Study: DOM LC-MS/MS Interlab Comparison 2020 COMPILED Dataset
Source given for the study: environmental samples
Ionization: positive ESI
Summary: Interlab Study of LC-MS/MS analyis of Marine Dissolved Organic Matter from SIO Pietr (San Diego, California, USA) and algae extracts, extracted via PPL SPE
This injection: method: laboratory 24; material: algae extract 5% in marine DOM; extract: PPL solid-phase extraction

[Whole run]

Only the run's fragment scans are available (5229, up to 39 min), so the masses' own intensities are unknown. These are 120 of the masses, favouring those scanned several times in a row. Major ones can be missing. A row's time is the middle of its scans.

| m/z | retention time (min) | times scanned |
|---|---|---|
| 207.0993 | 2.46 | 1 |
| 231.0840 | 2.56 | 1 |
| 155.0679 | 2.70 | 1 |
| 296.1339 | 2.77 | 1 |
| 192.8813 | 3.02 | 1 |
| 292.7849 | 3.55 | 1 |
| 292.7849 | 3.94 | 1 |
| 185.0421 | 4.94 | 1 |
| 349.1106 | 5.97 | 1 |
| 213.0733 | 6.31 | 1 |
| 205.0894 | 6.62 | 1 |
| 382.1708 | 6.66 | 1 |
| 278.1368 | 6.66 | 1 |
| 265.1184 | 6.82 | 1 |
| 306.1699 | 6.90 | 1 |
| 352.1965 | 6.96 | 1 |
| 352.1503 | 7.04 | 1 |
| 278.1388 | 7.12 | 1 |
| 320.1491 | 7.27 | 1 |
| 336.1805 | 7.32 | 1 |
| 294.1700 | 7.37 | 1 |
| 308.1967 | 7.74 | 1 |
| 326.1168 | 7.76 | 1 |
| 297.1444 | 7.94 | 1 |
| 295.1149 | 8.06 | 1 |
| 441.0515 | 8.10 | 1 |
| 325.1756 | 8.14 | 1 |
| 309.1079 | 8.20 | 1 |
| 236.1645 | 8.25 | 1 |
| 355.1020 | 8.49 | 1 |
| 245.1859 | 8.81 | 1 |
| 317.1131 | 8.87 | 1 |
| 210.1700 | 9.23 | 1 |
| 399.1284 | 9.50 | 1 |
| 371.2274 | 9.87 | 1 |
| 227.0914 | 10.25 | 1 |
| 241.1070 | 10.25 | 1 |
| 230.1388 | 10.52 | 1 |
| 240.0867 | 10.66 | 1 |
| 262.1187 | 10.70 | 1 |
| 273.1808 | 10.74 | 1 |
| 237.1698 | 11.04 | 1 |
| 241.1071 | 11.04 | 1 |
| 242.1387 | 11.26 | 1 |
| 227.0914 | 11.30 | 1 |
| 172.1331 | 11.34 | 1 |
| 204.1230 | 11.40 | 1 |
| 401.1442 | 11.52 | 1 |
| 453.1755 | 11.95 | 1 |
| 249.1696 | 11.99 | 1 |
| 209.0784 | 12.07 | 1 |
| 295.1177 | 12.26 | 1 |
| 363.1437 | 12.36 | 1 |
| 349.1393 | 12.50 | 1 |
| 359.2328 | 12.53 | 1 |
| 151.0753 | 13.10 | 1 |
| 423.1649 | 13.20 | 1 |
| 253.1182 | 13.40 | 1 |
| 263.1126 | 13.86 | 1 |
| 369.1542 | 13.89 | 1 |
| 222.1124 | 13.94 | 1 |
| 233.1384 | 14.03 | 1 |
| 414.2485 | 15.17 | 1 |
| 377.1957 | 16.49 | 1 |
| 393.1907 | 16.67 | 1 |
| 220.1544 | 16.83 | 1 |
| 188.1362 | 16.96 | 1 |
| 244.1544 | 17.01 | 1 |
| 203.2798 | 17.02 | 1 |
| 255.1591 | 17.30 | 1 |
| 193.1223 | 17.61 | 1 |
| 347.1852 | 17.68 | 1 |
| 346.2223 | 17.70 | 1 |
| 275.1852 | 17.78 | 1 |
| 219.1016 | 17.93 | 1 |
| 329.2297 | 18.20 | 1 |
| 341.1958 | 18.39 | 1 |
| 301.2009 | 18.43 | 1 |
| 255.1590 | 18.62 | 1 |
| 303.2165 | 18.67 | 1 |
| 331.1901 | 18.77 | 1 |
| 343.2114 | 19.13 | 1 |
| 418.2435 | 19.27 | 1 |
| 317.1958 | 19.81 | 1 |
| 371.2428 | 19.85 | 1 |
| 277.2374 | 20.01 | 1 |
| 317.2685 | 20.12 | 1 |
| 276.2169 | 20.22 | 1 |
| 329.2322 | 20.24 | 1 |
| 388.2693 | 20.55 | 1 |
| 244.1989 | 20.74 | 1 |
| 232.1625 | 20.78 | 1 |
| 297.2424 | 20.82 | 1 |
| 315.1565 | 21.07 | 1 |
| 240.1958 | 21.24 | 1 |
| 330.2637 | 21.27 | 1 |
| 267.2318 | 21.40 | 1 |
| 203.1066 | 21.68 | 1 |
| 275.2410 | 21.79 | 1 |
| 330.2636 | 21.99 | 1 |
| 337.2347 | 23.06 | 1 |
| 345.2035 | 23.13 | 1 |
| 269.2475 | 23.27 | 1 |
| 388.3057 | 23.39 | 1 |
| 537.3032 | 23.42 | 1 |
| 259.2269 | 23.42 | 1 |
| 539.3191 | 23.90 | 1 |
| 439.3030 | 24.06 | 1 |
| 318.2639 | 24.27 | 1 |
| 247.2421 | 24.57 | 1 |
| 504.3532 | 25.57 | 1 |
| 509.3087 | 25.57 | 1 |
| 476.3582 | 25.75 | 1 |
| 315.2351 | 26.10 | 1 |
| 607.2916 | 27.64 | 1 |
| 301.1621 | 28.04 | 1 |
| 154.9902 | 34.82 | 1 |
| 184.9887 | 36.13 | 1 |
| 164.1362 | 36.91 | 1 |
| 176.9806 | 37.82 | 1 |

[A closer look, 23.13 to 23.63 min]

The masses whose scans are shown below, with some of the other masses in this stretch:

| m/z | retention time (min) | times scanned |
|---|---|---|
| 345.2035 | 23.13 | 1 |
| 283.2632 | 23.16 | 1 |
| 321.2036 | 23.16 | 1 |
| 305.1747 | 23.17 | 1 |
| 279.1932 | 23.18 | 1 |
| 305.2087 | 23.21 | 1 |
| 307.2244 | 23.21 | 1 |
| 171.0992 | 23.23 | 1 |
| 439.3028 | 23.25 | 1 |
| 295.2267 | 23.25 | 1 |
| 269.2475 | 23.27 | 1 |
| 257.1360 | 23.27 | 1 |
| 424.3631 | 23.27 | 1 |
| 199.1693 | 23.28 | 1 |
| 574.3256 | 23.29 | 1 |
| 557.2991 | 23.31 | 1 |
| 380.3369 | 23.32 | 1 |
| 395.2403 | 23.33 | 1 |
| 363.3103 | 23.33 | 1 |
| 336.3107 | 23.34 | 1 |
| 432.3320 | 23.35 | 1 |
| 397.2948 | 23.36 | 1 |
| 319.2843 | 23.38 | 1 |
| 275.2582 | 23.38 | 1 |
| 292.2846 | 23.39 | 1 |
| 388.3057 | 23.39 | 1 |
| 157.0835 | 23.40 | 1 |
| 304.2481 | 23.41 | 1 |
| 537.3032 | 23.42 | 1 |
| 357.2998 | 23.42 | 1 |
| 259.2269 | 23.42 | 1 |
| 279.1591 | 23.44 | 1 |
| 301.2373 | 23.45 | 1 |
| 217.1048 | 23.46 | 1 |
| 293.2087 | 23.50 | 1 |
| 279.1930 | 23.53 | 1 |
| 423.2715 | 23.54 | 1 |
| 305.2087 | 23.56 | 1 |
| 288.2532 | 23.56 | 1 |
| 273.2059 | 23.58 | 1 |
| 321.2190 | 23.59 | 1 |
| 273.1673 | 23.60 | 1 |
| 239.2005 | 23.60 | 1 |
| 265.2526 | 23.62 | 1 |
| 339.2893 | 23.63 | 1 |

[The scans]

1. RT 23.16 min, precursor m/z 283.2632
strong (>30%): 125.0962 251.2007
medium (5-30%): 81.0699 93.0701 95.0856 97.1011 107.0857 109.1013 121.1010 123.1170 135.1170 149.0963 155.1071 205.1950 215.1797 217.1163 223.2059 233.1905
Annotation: C18H35O2+; most likely C18H34O2 as [M+H]+. No structure assigned. Confidence 0.84.
Annotated peaks:
81.0699 C6H9+
93.0701 C7H9+
95.0856 C7H11+
97.1011 C7H13+
107.0857 C8H11+
109.1013 C8H13+
121.1010 C9H13+
123.1170 C9H15+
125.0962 C8H13O+
135.1170 C10H15+
155.1071 C9H15O2+
205.1950 C15H25+
223.2059 C15H27O+ (C3H8O lost)

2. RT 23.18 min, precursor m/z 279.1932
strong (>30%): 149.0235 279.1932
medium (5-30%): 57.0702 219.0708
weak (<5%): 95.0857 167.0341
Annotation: The ion is C15H28NaO3+. This ion alone may not settle the call.

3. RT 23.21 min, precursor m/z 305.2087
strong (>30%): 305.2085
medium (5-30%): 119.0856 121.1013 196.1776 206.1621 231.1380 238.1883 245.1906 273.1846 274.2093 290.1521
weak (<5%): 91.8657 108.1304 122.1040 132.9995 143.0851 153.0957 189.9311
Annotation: The ion is C17H30NaO3+. This ion alone may not settle the call.

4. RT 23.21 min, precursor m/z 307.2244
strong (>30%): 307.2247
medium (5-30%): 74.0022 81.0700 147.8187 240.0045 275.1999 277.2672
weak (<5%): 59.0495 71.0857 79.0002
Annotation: Small ions: 81.0700 C6H9+, 71.0857 C5H11+, 59.0495 C3H7O+.

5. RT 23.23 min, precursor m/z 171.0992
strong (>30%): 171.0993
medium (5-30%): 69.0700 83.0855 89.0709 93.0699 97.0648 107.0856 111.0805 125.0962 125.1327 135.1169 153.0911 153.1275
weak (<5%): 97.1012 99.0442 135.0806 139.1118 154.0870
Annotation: Small ions: 99.0442 C5H7O2+, 97.0648 C6H9O+.

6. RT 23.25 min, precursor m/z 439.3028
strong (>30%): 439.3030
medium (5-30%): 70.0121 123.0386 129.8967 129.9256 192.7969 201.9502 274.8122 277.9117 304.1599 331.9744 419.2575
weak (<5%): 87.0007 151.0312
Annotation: The ion is C23H44NaO6+. This ion alone may not settle the call.

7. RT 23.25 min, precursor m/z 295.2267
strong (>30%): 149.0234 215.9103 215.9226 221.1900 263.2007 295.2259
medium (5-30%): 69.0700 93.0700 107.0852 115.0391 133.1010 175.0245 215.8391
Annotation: The ion is C18H31O3+. This scan alone may not settle the call. Confidence 0.97.
Annotated peaks:
69.0700 C5H9+
93.0700 C7H9+
107.0852 C8H11+
115.0391 C5H7O3+
133.1010 C10H13+
221.1900 C15H25O+ (C3H6O2 lost)
263.2007 C17H27O2+ (CH4O lost)
295.2259 C18H31O3+ precursor

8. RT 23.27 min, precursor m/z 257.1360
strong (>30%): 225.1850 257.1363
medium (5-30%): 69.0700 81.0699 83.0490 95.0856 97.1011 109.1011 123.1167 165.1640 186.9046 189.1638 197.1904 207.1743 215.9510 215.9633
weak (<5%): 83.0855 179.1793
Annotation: Small ions: 97.1011 C7H13+, 95.0856 C7H11+, 83.0855 C6H11+, 81.0699 C6H9+, 69.0700 C5H9+.

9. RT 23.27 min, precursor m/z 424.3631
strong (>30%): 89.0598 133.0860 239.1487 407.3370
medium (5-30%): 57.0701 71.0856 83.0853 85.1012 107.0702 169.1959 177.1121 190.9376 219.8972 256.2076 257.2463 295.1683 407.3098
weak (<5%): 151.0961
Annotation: [M+NH4]+ of C22H46O6; probably Laureth-5, CCCCCCCCCCCCOCCOCCOCCOCCOCCO or a near isomer. Confidence 0.79. Class: Organooxygen compounds.
Annotated peaks:
57.0701 C4H9+
71.0856 C5H11+
83.0853 C6H11+
85.1012 C6H13+
107.0702 C4H11O3+
151.0961 C6H15O4+
169.1959 C12H25+
239.1487 C10H23O6+
407.3370 C22H47O6+ (NH3 lost)

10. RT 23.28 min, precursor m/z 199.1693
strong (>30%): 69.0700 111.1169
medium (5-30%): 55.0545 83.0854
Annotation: C12H23O2+; most likely C12H22O2 as [M+H]+. No structure assigned. Confidence 0.86.
Annotated peaks:
55.0545 C4H7+
69.0700 C5H9+
83.0854 C6H11+
111.1169 C8H15+ (C4H8O2 lost)

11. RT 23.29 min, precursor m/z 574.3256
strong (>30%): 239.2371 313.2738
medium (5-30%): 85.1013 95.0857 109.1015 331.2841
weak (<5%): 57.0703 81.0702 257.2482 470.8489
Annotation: Tentatively the lipid SQMG 16:0 (C25H48O11S, [M+NH4]+). Confidence 0.58.
Annotated peaks:
57.0703 C4H9+
81.0702 C6H9+
85.1013 C6H13+
95.0857 C7H11+
109.1015 C8H13+
239.2371 C16H31O+
257.2482 C16H33O2+
313.2738 C19H37O3+
331.2841 C19H39O4+

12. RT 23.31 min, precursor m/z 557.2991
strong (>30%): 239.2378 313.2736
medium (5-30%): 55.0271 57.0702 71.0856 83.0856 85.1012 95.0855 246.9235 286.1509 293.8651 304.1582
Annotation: C25H49O11S+; most likely C25H48O11S as [M+H]+. No structure assigned. Confidence 0.90. Class: Glycerolipids.
Annotated peaks:
57.0702 C4H9+
71.0856 C5H11+
83.0856 C6H11+
85.1012 C6H13+
95.0855 C7H11+
239.2378 C16H31O+
313.2736 C19H37O3+

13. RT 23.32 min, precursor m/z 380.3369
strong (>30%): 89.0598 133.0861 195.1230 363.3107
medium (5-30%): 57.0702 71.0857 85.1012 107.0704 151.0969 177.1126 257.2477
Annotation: [M+NH4]+ of C20H42O5; probably 3,6,9,12-Tetraoxatetracosan-1-ol, CCCCCCCCCCCCOCCOCCOCCOCCO or a near isomer. Confidence 0.81. Class: Organooxygen compounds.
Annotated peaks:
57.0702 C4H9+
71.0857 C5H11+
85.1012 C6H13+
107.0704 C4H11O3+
151.0969 C6H15O4+
195.1230 C8H19O5+
363.3107 C20H43O5+ (NH3 lost)

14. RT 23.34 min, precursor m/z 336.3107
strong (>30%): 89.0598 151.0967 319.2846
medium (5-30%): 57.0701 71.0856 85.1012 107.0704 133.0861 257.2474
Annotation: [M+NH4]+ of C18H38O4; a weak lead is Triethylene Glycol Monododecyl Ether, CCCCCCCCCCCCOCCOCCOCCO or something close to it. Confidence 0.58. Class: Organooxygen compounds.
Annotated peaks:
57.0701 C4H9+
71.0856 C5H11+
85.1012 C6H13+
107.0704 C4H11O3+
151.0967 C6H15O4+
257.2474 C16H33O2+
319.2846 C18H39O4+ (NH3 lost)

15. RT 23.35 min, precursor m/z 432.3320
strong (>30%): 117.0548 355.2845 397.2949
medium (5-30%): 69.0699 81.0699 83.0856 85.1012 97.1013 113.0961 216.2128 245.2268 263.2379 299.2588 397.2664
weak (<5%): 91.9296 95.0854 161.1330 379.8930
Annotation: Ion formula probably C23H46NO6+.
Annotated peaks:
69.0699 C5H9+
81.0699 C6H9+
83.0856 C6H11+
85.1012 C6H13+
95.0854 C7H11+
97.1013 C7H13+
113.0961 C7H13O+
117.0548 C5H9O3+
161.1330 C12H17+
299.2588 C18H35O3+
355.2845 C21H39O4+ (C2H7NO2 lost)
397.2949 C23H41O5+ (H2O + NH3 lost)

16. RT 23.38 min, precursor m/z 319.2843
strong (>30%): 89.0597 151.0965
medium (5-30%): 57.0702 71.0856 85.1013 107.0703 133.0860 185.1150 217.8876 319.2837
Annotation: Elutes with scan 14, and together they fit one molecule, C18H38O4, as [M+NH4]+ there and [M+H]+ here. Putatively Triethylene Glycol Monododecyl Ether (C18H38O4, [M+H]+): CCCCCCCCCCCCOCCOCCOCCO Chain isomers are possible.
Annotated peaks:
57.0702 C4H9+
71.0856 C5H11+
85.1013 C6H13+
107.0703 C4H11O3+
151.0965 C6H15O4+
319.2837 C18H39O4+ precursor

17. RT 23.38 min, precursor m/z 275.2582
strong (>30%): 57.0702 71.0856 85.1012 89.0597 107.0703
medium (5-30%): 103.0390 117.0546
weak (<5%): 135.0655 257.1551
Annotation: [M+H]+ of C16H34O3; probably 2-(2-dodecoxyethoxy)ethanol, CCCCCCCCCCCCOCCOCCO or a near isomer. Confidence 0.75. Class: Organooxygen compounds.
Annotated peaks:
57.0702 C4H9+
71.0856 C5H11+
85.1012 C6H13+
107.0703 C4H11O3+

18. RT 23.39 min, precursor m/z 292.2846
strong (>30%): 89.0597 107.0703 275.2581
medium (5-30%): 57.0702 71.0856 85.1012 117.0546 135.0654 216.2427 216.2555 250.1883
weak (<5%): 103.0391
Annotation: Elutes with scan 17, and the two masses fit one molecule, C16H34O3, as [M+H]+ there and [M+NH4]+ here. [M+NH4]+ of C16H34O3; a weak lead is 2-(2-dodecoxyethoxy)ethanol, CCCCCCCCCCCCOCCOCCO or something close to it. Confidence 0.51. Class: Organooxygen compounds.
Annotated peaks:
57.0702 C4H9+
71.0856 C5H11+
85.1012 C6H13+
107.0703 C4H11O3+
275.2581 C16H35O3+ (NH3 lost)

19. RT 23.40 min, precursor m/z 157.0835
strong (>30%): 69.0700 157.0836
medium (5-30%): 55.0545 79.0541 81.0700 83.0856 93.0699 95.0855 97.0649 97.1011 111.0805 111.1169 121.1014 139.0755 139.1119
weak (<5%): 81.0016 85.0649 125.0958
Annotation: C6H14NaO3+; most likely C6H14O3 as [M+Na]+. No structure assigned.

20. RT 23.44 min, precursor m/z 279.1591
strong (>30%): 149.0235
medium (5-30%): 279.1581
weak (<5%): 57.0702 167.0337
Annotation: [M+H]+ of C16H22O4; a weak lead is MEHP, CCCCC(CC)COC(=O)c1ccccc1C(=O)O or something close to it. Confidence 0.65. Class: Benzene and substituted derivatives.
Ranked candidates for C16H22O4 [M+H]+:
33% MEHP, CCCCC(CC)COC(=O)c1ccccc1C(=O)O
4% Octyl hydrogen phthalate, CCCCCCCCOC(=O)c1ccccc1C(=O)O
63% other
Annotated peaks:
57.0702 C4H9+
149.0235 C8H5O3+
167.0337 C8H7O4+
279.1581 C16H23O4+ precursor

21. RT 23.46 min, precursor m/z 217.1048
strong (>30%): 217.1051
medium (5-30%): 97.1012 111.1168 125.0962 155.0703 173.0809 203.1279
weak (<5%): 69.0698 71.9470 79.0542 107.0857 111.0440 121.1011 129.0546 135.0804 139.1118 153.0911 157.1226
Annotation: Small ions: 173.0809 C8H13O4+, 107.0857 C8H11+, 79.0542 C6H7+.

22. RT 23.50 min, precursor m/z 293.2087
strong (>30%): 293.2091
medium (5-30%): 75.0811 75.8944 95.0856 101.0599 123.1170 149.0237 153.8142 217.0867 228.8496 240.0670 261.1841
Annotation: The ion is C16H30NaO3+. This ion alone may not settle the call.

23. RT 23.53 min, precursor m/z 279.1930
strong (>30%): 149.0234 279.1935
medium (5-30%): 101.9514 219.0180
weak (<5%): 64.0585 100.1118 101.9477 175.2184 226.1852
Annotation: The ion is C15H28NaO3+. This ion alone may not settle the call.

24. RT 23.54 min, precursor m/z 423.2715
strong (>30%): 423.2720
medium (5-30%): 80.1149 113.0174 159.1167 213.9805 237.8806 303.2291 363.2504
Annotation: C22H40NaO6+; most likely C22H40O6 as [M+Na]+. No structure assigned. Confidence 0.87.
Annotated peaks:
159.1167 C12H15+
303.2291 C18H32NaO2+
363.2504 C20H36NaO4+ (C2H4O2 lost)
423.2720 C22H40NaO6+ precursor

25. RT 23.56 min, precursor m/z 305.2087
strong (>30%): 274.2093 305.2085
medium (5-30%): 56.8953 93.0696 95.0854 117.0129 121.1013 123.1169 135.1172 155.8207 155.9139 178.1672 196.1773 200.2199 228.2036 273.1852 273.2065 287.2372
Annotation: The ion is C17H30NaO3+. This ion alone may not settle the call.

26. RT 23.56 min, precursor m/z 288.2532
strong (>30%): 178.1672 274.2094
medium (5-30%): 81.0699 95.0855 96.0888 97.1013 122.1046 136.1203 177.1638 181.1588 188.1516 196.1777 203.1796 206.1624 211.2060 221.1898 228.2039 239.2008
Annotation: C16H34NO3+; most likely C16H30O3 as [M+NH4]+. No structure assigned. Some main peaks are unassigned, so the spectrum may be mixed.

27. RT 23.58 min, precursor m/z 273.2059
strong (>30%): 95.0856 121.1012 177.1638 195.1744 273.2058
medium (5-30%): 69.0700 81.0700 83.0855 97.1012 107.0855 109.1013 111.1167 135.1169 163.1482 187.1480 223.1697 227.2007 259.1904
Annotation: [M+H]+ of C15H28O4; a weak lead is 14-methoxy-14-oxotetradecanoic acid, COC(=O)CCCCCCCCCCCCC(=O)O or something close to it. Confidence 0.51. Class: Fatty Acyls.
Ranked candidates for C15H28O4 [M+H]+:
31% 14-methoxy-14-oxotetradecanoic acid, COC(=O)CCCCCCCCCCCCC(=O)O
6% Pentadecanedioic acid, O=C(O)CCCCCCCCCCCCCC(=O)O
63% other
Annotated peaks:
69.0700 C5H9+
81.0700 C6H9+
83.0855 C6H11+
95.0856 C7H11+
97.1012 C7H13+
107.0855 C8H11+
109.1013 C8H13+
111.1167 C8H15+
121.1012 C9H13+
135.1169 C10H15+
163.1482 C12H19+
177.1638 C13H21+
187.1480 C14H19+
195.1744 C13H23O+ (C2H6O3 lost)
223.1697 C14H23O2+
227.2007 C14H27O2+ (CH2O2 lost)
259.1904 C14H27O4+ (CH2 lost)
273.2058 C15H29O4+ precursor

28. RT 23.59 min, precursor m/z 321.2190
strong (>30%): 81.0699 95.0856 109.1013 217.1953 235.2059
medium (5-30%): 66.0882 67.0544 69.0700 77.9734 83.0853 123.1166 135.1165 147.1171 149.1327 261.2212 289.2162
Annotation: Small ions: 149.1327 C11H17+, 147.1171 C11H15+, 135.1165 C10H15+, 123.1166 C9H15+, 109.1013 C8H13+, 95.0856 C7H11+, 83.0853 C6H11+, 81.0699 C6H9+, 69.0700 C5H9+, 67.0544 C5H7+. Ranked ion formulas (unconfirmed): C16H34O4P+, score 0.43.

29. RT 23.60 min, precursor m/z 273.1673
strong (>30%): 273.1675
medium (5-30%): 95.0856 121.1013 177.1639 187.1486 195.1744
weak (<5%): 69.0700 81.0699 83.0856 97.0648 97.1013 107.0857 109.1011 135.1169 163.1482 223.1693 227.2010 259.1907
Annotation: Small ions: 163.1482 C12H19+, 135.1169 C10H15+, 121.1013 C9H13+, 109.1011 C8H13+, 107.0857 C8H11+, 97.1013 C7H13+, 95.0856 C7H11+, 83.0856 C6H11+, 81.0699 C6H9+, 69.0700 C5H9+.

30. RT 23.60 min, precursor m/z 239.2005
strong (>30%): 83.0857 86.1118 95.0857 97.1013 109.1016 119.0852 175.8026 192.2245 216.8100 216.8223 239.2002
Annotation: The ion is C15H27O2+. This scan alone may not settle the call.

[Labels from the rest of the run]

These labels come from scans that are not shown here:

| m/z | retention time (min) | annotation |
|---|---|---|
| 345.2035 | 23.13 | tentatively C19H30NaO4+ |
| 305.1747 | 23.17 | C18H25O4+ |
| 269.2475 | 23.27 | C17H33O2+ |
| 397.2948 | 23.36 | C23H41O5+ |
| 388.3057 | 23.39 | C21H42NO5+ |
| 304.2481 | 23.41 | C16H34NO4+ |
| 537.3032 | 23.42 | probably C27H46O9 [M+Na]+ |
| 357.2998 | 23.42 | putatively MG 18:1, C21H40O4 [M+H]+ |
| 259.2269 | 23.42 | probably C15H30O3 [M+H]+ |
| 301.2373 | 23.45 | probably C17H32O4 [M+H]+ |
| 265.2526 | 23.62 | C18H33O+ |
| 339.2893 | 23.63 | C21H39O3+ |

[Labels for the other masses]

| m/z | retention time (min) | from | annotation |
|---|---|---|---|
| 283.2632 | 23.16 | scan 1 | probably C18H34O2 [M+H]+ |
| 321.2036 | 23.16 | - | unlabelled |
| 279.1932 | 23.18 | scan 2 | probably C15H28NaO3+ |
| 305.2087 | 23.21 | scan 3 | probably C17H30NaO3+ |
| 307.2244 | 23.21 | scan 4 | unlabelled |
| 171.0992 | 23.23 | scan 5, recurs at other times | unlabelled (perhaps background, or a peak's tail) |
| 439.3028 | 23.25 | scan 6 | probably C23H44NaO6+ |
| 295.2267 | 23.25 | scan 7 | probably C18H31O3+ |
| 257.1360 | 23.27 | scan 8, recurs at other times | unlabelled (perhaps background, or a peak's tail) |
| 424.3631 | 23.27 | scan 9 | likely Laureth-5 or an isomer, C22H46O6 [M+NH4]+, usually a lab contaminant |
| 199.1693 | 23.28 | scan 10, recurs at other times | probably C12H22O2 [M+H]+ (perhaps background, or a peak's tail) |
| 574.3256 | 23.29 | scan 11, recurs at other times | tentatively SQMG 16:0, C25H48O11S [M+NH4]+ (perhaps background, or a peak's tail) |
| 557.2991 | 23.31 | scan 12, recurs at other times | probably C25H48O11S [M+H]+ (perhaps background, or a peak's tail) |
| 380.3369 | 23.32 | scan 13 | likely 3,6,9,12-Tetraoxatetracosan-1-ol or an isomer, C20H42O5 [M+NH4]+, usually a lab contaminant |
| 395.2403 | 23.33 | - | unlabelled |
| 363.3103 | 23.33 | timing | probably [M+H]+ of the molecule that gives 380.3369 (likely 3,6,9,12-Tetraoxatetracosan-1-ol or an isomer), usually a lab contaminant |
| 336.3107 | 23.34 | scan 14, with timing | probably [M+NH4]+ of the molecule that gives 319.2843 (putatively Triethylene Glycol Monododecyl Ether or an isomer), usually a lab contaminant |
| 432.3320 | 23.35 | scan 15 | tentatively C23H46NO6+ |
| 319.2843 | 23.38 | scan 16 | putatively Triethylene Glycol Monododecyl Ether or an isomer, C18H38O4 [M+H]+, usually a lab contaminant |
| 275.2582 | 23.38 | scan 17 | likely 2-(2-dodecoxyethoxy)ethanol or an isomer, C16H34O3 [M+H]+, usually a lab contaminant |
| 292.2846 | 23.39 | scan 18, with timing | probably [M+NH4]+ of the molecule that gives 275.2582 (likely 2-(2-dodecoxyethoxy)ethanol or an isomer), usually a lab contaminant |
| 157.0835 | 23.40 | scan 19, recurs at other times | probably C6H14O3 [M+Na]+ (perhaps background, or a peak's tail) |
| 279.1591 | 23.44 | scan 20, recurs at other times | tentatively MEHP or an isomer, C16H22O4 [M+H]+, usually a lab contaminant (perhaps background, or a peak's tail) |
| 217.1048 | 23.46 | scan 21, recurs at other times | unlabelled (perhaps background, or a peak's tail) |
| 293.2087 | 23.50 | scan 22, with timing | probably [M+Na]+ of the molecule that gives 288.2532 (C16H30O3) |
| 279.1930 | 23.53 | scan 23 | probably C15H28NaO3+ |
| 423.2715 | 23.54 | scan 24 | probably C22H40O6 [M+Na]+ |
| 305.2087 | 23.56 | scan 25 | probably C17H30NaO3+ |
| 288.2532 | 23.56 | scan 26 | probably C16H30O3 [M+NH4]+ (the spectrum may be mixed) |
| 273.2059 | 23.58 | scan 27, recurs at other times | tentatively 14-methoxy-14-oxotetradecanoic acid or an isomer, C15H28O4 [M+H]+ (perhaps background, or a peak's tail) |
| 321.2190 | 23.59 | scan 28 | unlabelled |
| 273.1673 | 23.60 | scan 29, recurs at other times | unlabelled (perhaps background, or a peak's tail) |
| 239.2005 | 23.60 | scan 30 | probably C15H27O2+ |

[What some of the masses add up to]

- At 23.32 min, 2 masses probably come from one molecule, likely 3,6,9,12-Tetraoxatetracosan-1-ol or an isomer (C20H42O5), usually a lab contaminant: 380.3369 [M+NH4]+ and 363.3103 [M+H]+.
- At 23.38 min, 2 masses probably come from one molecule, putatively Triethylene Glycol Monododecyl Ether or an isomer (C18H38O4), usually a lab contaminant: 319.2843 [M+H]+ and 336.3107 [M+NH4]+.
- At 23.38 min, 2 masses probably come from one molecule, likely 2-(2-dodecoxyethoxy)ethanol or an isomer (C16H34O3), usually a lab contaminant: 275.2582 [M+H]+ and 292.2846 [M+NH4]+.
- At 23.56 min, 2 masses probably come from one molecule, C16H30O3: 288.2532 [M+NH4]+ and 293.2087 [M+Na]+.